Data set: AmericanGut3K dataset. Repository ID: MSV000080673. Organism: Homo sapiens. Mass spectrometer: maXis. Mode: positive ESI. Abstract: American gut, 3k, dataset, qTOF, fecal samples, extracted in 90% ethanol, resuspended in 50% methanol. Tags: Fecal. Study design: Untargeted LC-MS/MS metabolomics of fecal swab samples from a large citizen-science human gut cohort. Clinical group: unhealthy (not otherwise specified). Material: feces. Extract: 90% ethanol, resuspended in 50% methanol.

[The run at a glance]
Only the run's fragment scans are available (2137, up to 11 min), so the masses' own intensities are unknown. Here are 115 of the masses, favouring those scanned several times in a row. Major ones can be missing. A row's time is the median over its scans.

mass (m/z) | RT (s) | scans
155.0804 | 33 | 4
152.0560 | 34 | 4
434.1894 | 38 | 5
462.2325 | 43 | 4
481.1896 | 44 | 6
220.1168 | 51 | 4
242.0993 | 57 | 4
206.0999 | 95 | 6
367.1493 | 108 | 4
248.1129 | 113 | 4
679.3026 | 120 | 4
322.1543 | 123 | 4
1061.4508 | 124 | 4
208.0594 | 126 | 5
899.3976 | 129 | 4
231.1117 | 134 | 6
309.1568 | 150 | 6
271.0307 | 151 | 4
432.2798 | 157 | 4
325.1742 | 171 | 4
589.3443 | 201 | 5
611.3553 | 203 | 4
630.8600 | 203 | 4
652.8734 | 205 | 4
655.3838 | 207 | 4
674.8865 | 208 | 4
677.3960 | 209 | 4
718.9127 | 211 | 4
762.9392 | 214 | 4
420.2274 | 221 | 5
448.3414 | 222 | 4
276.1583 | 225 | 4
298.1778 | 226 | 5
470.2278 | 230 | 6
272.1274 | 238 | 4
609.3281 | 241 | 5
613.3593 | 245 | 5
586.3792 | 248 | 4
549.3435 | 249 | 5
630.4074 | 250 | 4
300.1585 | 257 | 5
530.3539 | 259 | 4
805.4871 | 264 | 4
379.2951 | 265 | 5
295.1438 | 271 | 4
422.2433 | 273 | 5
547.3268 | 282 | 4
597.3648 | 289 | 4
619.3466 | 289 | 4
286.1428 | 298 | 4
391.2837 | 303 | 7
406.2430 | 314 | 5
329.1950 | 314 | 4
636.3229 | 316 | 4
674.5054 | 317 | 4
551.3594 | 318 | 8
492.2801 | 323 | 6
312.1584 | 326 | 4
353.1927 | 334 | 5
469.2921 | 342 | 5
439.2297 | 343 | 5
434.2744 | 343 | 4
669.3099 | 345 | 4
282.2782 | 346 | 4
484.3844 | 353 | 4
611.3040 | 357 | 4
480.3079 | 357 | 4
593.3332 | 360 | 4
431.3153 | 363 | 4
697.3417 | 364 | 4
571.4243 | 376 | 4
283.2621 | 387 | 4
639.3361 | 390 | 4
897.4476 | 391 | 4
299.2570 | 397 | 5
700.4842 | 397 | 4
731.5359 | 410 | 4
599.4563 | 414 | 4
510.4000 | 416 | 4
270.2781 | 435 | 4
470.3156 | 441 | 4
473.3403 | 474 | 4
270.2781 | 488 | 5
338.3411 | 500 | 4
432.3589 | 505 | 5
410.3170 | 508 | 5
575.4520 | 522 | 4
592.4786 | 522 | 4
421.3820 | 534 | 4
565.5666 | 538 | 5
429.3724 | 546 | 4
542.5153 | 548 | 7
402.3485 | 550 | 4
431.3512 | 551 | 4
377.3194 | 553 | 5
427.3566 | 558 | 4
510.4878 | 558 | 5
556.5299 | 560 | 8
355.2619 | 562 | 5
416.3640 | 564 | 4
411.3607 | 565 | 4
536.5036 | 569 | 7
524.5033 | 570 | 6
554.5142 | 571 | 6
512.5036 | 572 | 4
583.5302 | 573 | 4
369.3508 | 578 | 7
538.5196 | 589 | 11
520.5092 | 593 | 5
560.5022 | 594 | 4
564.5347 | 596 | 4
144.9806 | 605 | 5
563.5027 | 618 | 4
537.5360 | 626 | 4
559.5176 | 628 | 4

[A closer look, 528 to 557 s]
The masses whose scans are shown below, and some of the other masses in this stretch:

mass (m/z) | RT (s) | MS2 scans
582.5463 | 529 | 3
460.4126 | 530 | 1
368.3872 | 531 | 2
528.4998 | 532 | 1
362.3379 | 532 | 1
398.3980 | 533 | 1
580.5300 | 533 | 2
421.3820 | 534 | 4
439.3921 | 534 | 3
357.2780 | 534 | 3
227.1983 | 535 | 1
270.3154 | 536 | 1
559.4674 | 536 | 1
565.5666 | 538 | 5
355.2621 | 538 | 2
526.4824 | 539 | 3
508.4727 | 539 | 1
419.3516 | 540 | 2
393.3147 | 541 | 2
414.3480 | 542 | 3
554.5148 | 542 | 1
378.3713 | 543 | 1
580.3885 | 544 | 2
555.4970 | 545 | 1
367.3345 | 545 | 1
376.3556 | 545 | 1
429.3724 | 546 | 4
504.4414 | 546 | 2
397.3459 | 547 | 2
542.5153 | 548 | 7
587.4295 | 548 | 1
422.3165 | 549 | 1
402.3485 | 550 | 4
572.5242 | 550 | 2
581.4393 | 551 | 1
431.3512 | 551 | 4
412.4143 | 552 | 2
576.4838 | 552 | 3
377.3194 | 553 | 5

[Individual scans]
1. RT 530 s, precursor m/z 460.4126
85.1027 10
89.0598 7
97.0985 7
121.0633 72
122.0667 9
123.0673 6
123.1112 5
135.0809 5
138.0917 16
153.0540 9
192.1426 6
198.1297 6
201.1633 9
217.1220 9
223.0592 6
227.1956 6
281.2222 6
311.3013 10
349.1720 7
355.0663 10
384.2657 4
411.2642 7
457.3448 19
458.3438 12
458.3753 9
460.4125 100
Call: Composition C30H54NO2+; not identified further.

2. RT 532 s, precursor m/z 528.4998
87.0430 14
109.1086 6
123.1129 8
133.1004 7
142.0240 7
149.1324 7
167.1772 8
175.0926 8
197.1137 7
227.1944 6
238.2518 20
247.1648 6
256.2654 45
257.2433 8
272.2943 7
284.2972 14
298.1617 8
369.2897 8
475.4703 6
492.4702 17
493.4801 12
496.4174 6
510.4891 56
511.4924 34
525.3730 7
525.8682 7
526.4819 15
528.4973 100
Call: Best ion formula, uncertain: C32H66NO4+.

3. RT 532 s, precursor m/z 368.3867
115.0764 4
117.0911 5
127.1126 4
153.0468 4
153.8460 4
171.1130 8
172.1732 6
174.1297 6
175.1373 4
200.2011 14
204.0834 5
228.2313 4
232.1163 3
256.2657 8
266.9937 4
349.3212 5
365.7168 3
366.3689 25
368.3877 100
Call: Best ion formula, uncertain: C24H50NO+. A better scan would help confirm this.

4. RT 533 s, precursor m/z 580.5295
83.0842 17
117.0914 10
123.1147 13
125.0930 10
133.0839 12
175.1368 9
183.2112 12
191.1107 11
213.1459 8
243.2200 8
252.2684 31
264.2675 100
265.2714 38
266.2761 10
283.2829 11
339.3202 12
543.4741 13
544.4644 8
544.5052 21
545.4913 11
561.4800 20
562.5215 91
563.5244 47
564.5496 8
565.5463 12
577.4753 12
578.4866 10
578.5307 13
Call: Ion C36H70NO4+, likely [M+H]+ of C36H69NO4; structure open.

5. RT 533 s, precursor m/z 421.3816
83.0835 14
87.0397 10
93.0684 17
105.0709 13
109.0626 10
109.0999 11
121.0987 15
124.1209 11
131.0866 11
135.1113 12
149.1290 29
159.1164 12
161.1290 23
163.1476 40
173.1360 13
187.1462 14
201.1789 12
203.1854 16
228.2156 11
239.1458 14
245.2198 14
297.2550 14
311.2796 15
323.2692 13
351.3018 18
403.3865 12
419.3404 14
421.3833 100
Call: Best ion formula, uncertain: C31H49+. A better scan would help confirm this.

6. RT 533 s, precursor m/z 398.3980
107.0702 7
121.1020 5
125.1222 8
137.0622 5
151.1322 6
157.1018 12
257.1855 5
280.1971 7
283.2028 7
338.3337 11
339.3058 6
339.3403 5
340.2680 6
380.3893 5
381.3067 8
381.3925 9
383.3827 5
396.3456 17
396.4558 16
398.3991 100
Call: Best ion formula, uncertain: C25H52NO2+.

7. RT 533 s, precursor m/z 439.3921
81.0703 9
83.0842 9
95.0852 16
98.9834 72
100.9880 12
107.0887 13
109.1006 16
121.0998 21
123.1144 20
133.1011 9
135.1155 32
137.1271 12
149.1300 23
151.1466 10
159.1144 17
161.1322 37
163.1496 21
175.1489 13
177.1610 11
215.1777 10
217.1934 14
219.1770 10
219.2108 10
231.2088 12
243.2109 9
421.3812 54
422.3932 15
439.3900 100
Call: Composition C31H51O+; not identified further. A better scan would help confirm this. (p = 0.98).
Annotated peaks:
- 81.0703 C6H9+
- 83.0842 C6H11+
- 95.0852 C7H11+
- 109.1006 C8H13+
- 121.0998 C9H13+
- 133.1011 C10H13+
- 135.1155 C10H15+
- 151.1466 C11H19+
- 161.1322 C12H17+
- 215.1777 C16H23+
- 217.1934 C16H25+
- 219.2108 C16H27+
- 231.2088 C17H27+
- 243.2109 C18H27+ (C13H24O lost)
- 421.3812 C31H49+ (H2O lost)
- 439.3900 precursor

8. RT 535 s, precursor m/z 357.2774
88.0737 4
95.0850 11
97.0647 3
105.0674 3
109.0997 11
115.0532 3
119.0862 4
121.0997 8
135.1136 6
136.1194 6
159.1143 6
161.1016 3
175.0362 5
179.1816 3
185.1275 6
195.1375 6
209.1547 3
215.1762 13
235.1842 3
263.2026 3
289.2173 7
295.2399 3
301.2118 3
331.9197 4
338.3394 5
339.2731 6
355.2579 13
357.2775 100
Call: Best ion formula, uncertain: C24H37O2+.

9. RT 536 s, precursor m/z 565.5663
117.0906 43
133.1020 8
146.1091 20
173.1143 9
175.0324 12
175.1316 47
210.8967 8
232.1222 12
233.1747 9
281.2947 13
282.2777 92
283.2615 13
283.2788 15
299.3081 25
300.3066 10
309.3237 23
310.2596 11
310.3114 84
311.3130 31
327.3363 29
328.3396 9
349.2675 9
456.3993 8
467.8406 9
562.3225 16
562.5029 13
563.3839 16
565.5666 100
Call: Likely N-[2-(hexadecanoylamino)ethyl]octadecanamide, CCCCCCCCCCCCCCCCCC(=O)NCCNC(=O)CCCCCCCCCCCCCCC or a close isomer (C36H72N2O2, [M+H]+).

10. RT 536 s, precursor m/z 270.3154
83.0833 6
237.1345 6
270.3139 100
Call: Composition C18H40N+; not identified further. A better scan would help confirm this.

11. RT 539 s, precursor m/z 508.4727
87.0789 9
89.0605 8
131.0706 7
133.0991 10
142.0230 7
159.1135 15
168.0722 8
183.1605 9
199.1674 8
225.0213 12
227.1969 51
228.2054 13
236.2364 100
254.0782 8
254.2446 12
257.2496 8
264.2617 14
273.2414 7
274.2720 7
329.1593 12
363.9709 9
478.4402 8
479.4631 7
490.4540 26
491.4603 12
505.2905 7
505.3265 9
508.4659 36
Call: Composition C32H62NO3+; not identified further. A better scan would help confirm this.

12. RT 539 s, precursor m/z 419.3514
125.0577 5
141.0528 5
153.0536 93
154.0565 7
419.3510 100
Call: Ion C27H47O3+, likely [M+H]+ of C27H46O3; structure open. A better scan would help confirm this. (p = 0.76).
Annotated peaks:
- 153.0536 C8H9O3+
- 419.3510 precursor

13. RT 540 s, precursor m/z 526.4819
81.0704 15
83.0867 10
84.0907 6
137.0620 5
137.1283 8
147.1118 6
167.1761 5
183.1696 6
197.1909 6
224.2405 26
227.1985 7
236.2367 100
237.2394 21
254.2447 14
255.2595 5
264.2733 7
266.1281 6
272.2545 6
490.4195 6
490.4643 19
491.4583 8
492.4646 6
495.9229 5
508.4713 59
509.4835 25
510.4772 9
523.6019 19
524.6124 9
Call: Composition C32H64NO4+; not identified further. A better scan would help confirm this. (p = 0.97).
Annotated peaks:
- 81.0704 C6H9+
- 227.1985 C14H27O2+
- 236.2367 C16H30N+
- 508.4713 C32H62NO3+ (H2O lost)

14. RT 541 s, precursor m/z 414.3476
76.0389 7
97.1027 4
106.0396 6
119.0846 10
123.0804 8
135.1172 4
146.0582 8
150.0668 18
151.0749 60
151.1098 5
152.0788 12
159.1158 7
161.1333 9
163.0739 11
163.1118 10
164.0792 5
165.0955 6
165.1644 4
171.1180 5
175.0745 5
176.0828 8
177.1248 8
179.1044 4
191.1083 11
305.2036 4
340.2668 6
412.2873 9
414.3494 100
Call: By mass alone: 163.1118 C11H15O+, 159.1158 C12H15+, 123.0804 C8H11O+, 119.0846 C9H11+, 76.0389 C2H6NO2+.

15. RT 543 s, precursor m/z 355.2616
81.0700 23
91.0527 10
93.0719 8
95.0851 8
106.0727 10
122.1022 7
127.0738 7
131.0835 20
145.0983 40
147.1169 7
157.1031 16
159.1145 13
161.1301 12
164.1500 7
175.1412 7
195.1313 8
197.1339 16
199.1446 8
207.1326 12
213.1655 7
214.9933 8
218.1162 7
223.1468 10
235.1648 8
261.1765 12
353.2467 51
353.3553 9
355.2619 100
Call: Best ion formula, uncertain: C24H35O2+.

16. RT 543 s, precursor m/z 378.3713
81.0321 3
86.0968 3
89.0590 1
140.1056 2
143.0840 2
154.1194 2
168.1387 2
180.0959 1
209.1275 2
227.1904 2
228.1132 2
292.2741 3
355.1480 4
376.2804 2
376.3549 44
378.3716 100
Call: Formula candidates: C25H48NO+, score 0.65. The first would be C25H47NO as [M+H]+. Under C25H48NO+: fragment formulas: 140.1056 C8H14NO+, 86.0968 C5H12N+, 81.0321 C5H5O+.

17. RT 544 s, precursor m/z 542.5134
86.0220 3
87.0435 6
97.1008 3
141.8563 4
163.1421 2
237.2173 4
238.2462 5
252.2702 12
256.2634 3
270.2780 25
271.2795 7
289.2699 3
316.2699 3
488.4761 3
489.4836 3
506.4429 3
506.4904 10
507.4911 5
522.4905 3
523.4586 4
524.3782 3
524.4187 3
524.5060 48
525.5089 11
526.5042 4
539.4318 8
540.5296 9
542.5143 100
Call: Composition C33H68NO4+; not identified further.

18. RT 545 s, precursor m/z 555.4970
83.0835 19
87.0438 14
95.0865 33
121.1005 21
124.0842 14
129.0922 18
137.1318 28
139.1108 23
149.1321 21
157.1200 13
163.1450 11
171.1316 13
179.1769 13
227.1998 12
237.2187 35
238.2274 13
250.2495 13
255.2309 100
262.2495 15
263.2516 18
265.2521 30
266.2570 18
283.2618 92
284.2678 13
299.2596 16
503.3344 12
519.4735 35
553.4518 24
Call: Best ion formula, uncertain: C34H67O5+.

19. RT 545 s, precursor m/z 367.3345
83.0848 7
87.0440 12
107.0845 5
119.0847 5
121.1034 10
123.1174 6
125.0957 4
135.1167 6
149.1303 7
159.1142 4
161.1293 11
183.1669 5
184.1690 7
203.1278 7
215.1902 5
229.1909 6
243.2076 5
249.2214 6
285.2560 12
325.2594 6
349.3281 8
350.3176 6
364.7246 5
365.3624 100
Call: Best ion formula, uncertain: C27H43+. A better scan would help confirm this. Much of the strong signal is not assigned to this ion.

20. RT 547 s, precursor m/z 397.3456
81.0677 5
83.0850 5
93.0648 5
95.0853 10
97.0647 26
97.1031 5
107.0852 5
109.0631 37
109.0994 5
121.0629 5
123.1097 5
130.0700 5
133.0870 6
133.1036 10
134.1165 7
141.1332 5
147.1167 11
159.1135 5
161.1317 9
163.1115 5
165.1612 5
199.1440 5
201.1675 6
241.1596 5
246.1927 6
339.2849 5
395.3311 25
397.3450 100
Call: Best ion formula, uncertain: C28H45O+.

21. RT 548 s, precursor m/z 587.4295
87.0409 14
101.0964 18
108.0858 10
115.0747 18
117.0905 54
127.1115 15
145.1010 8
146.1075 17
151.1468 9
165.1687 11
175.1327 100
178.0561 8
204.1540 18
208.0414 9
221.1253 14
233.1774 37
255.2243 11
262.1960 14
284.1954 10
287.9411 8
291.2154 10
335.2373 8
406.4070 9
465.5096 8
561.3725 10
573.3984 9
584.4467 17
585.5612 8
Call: Best ion formula, uncertain: C36H59O6+. (p = 0.68).
Annotated peaks:
- 101.0964 C6H13O+
- 115.0747 C6H11O2+
- 117.0905 C6H13O2+
- 127.1115 C8H15O+
- 145.1010 C11H13+
- 146.1075 C11H14+•
- 151.1468 C11H19+
- 175.1327 C9H19O3+
- 291.2154 C15H31O5+

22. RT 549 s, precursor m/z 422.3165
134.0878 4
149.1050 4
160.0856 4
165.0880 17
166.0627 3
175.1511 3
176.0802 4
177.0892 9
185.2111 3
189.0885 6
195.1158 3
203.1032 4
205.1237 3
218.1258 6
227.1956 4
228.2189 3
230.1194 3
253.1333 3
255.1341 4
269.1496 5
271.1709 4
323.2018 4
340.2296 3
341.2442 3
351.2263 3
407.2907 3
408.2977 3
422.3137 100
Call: By mass alone: 160.0856 C9H10N3+.

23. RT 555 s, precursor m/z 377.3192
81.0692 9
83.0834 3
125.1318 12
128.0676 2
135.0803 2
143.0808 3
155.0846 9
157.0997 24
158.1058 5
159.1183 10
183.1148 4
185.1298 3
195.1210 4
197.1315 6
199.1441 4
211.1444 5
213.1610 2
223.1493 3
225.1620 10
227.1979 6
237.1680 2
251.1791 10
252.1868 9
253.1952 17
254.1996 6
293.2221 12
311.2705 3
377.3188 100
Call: Composition C28H41+; not identified further. (p = 0.99). Class: Steroids and steroid derivatives.
Annotated peaks:
- 81.0692 C6H9+
- 125.1318 C9H17+
- 155.0846 C12H11+
- 157.0997 C12H13+
- 197.1315 C15H17+ (C13H24 lost)
- 225.1620 C17H21+ (C11H20 lost)
- 251.1791 C19H23+ (C9H18 lost)
- 252.1868 C19H24+•
- 253.1952 C19H25+ (C9H16 lost)
- 311.2705 C23H35+ (C5H6 lost)
- 377.3188 precursor

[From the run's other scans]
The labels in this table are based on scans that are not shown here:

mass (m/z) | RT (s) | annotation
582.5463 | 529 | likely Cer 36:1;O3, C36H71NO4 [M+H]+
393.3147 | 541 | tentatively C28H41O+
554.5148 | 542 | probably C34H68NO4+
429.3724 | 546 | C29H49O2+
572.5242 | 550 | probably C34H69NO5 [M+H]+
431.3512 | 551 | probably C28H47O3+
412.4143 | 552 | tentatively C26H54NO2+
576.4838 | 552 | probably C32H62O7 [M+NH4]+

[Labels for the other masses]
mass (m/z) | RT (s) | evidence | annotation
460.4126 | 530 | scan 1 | probably C30H54NO2+
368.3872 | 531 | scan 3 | tentatively C24H50NO+
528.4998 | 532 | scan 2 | tentatively C32H66NO4+
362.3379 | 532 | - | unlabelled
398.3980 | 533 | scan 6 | tentatively C25H52NO2+
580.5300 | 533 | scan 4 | probably C36H69NO4 [M+H]+
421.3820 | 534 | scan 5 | tentatively C31H49+
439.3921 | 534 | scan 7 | probably C31H51O+
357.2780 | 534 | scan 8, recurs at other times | tentatively C24H37O2+ (perhaps background, or a peak's tail)
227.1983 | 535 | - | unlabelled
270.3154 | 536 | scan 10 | probably C18H40N+
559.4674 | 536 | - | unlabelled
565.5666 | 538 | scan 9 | likely N-[2-(hexadecanoylamino)ethyl]octadecanamide or an isomer, C36H72N2O2 [M+H]+, usually a lab contaminant
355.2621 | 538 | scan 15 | tentatively C24H35O2+
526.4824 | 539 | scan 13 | probably C32H64NO4+
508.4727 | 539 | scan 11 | probably C32H62NO3+
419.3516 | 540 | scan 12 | probably C27H46O3 [M+H]+
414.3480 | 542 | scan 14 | unlabelled
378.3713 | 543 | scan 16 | unlabelled
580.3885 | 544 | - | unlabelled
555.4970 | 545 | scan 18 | tentatively C34H67O5+
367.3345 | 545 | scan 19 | tentatively C27H43+ (the spectrum may be mixed)
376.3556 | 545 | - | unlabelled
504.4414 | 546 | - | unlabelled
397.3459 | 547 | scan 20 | tentatively C28H45O+
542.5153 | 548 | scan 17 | probably C33H68NO4+
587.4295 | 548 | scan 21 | tentatively C36H59O6+
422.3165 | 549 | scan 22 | unlabelled
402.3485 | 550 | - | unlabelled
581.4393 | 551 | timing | probably [M+Na]+ of the molecule that gives 576.4838 (C32H62O7)
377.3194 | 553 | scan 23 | C28H41+

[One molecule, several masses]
- At 552 s, 2 masses probably come from one molecule, C32H62O7: 576.4838 [M+NH4]+ and 581.4393 [M+Na]+.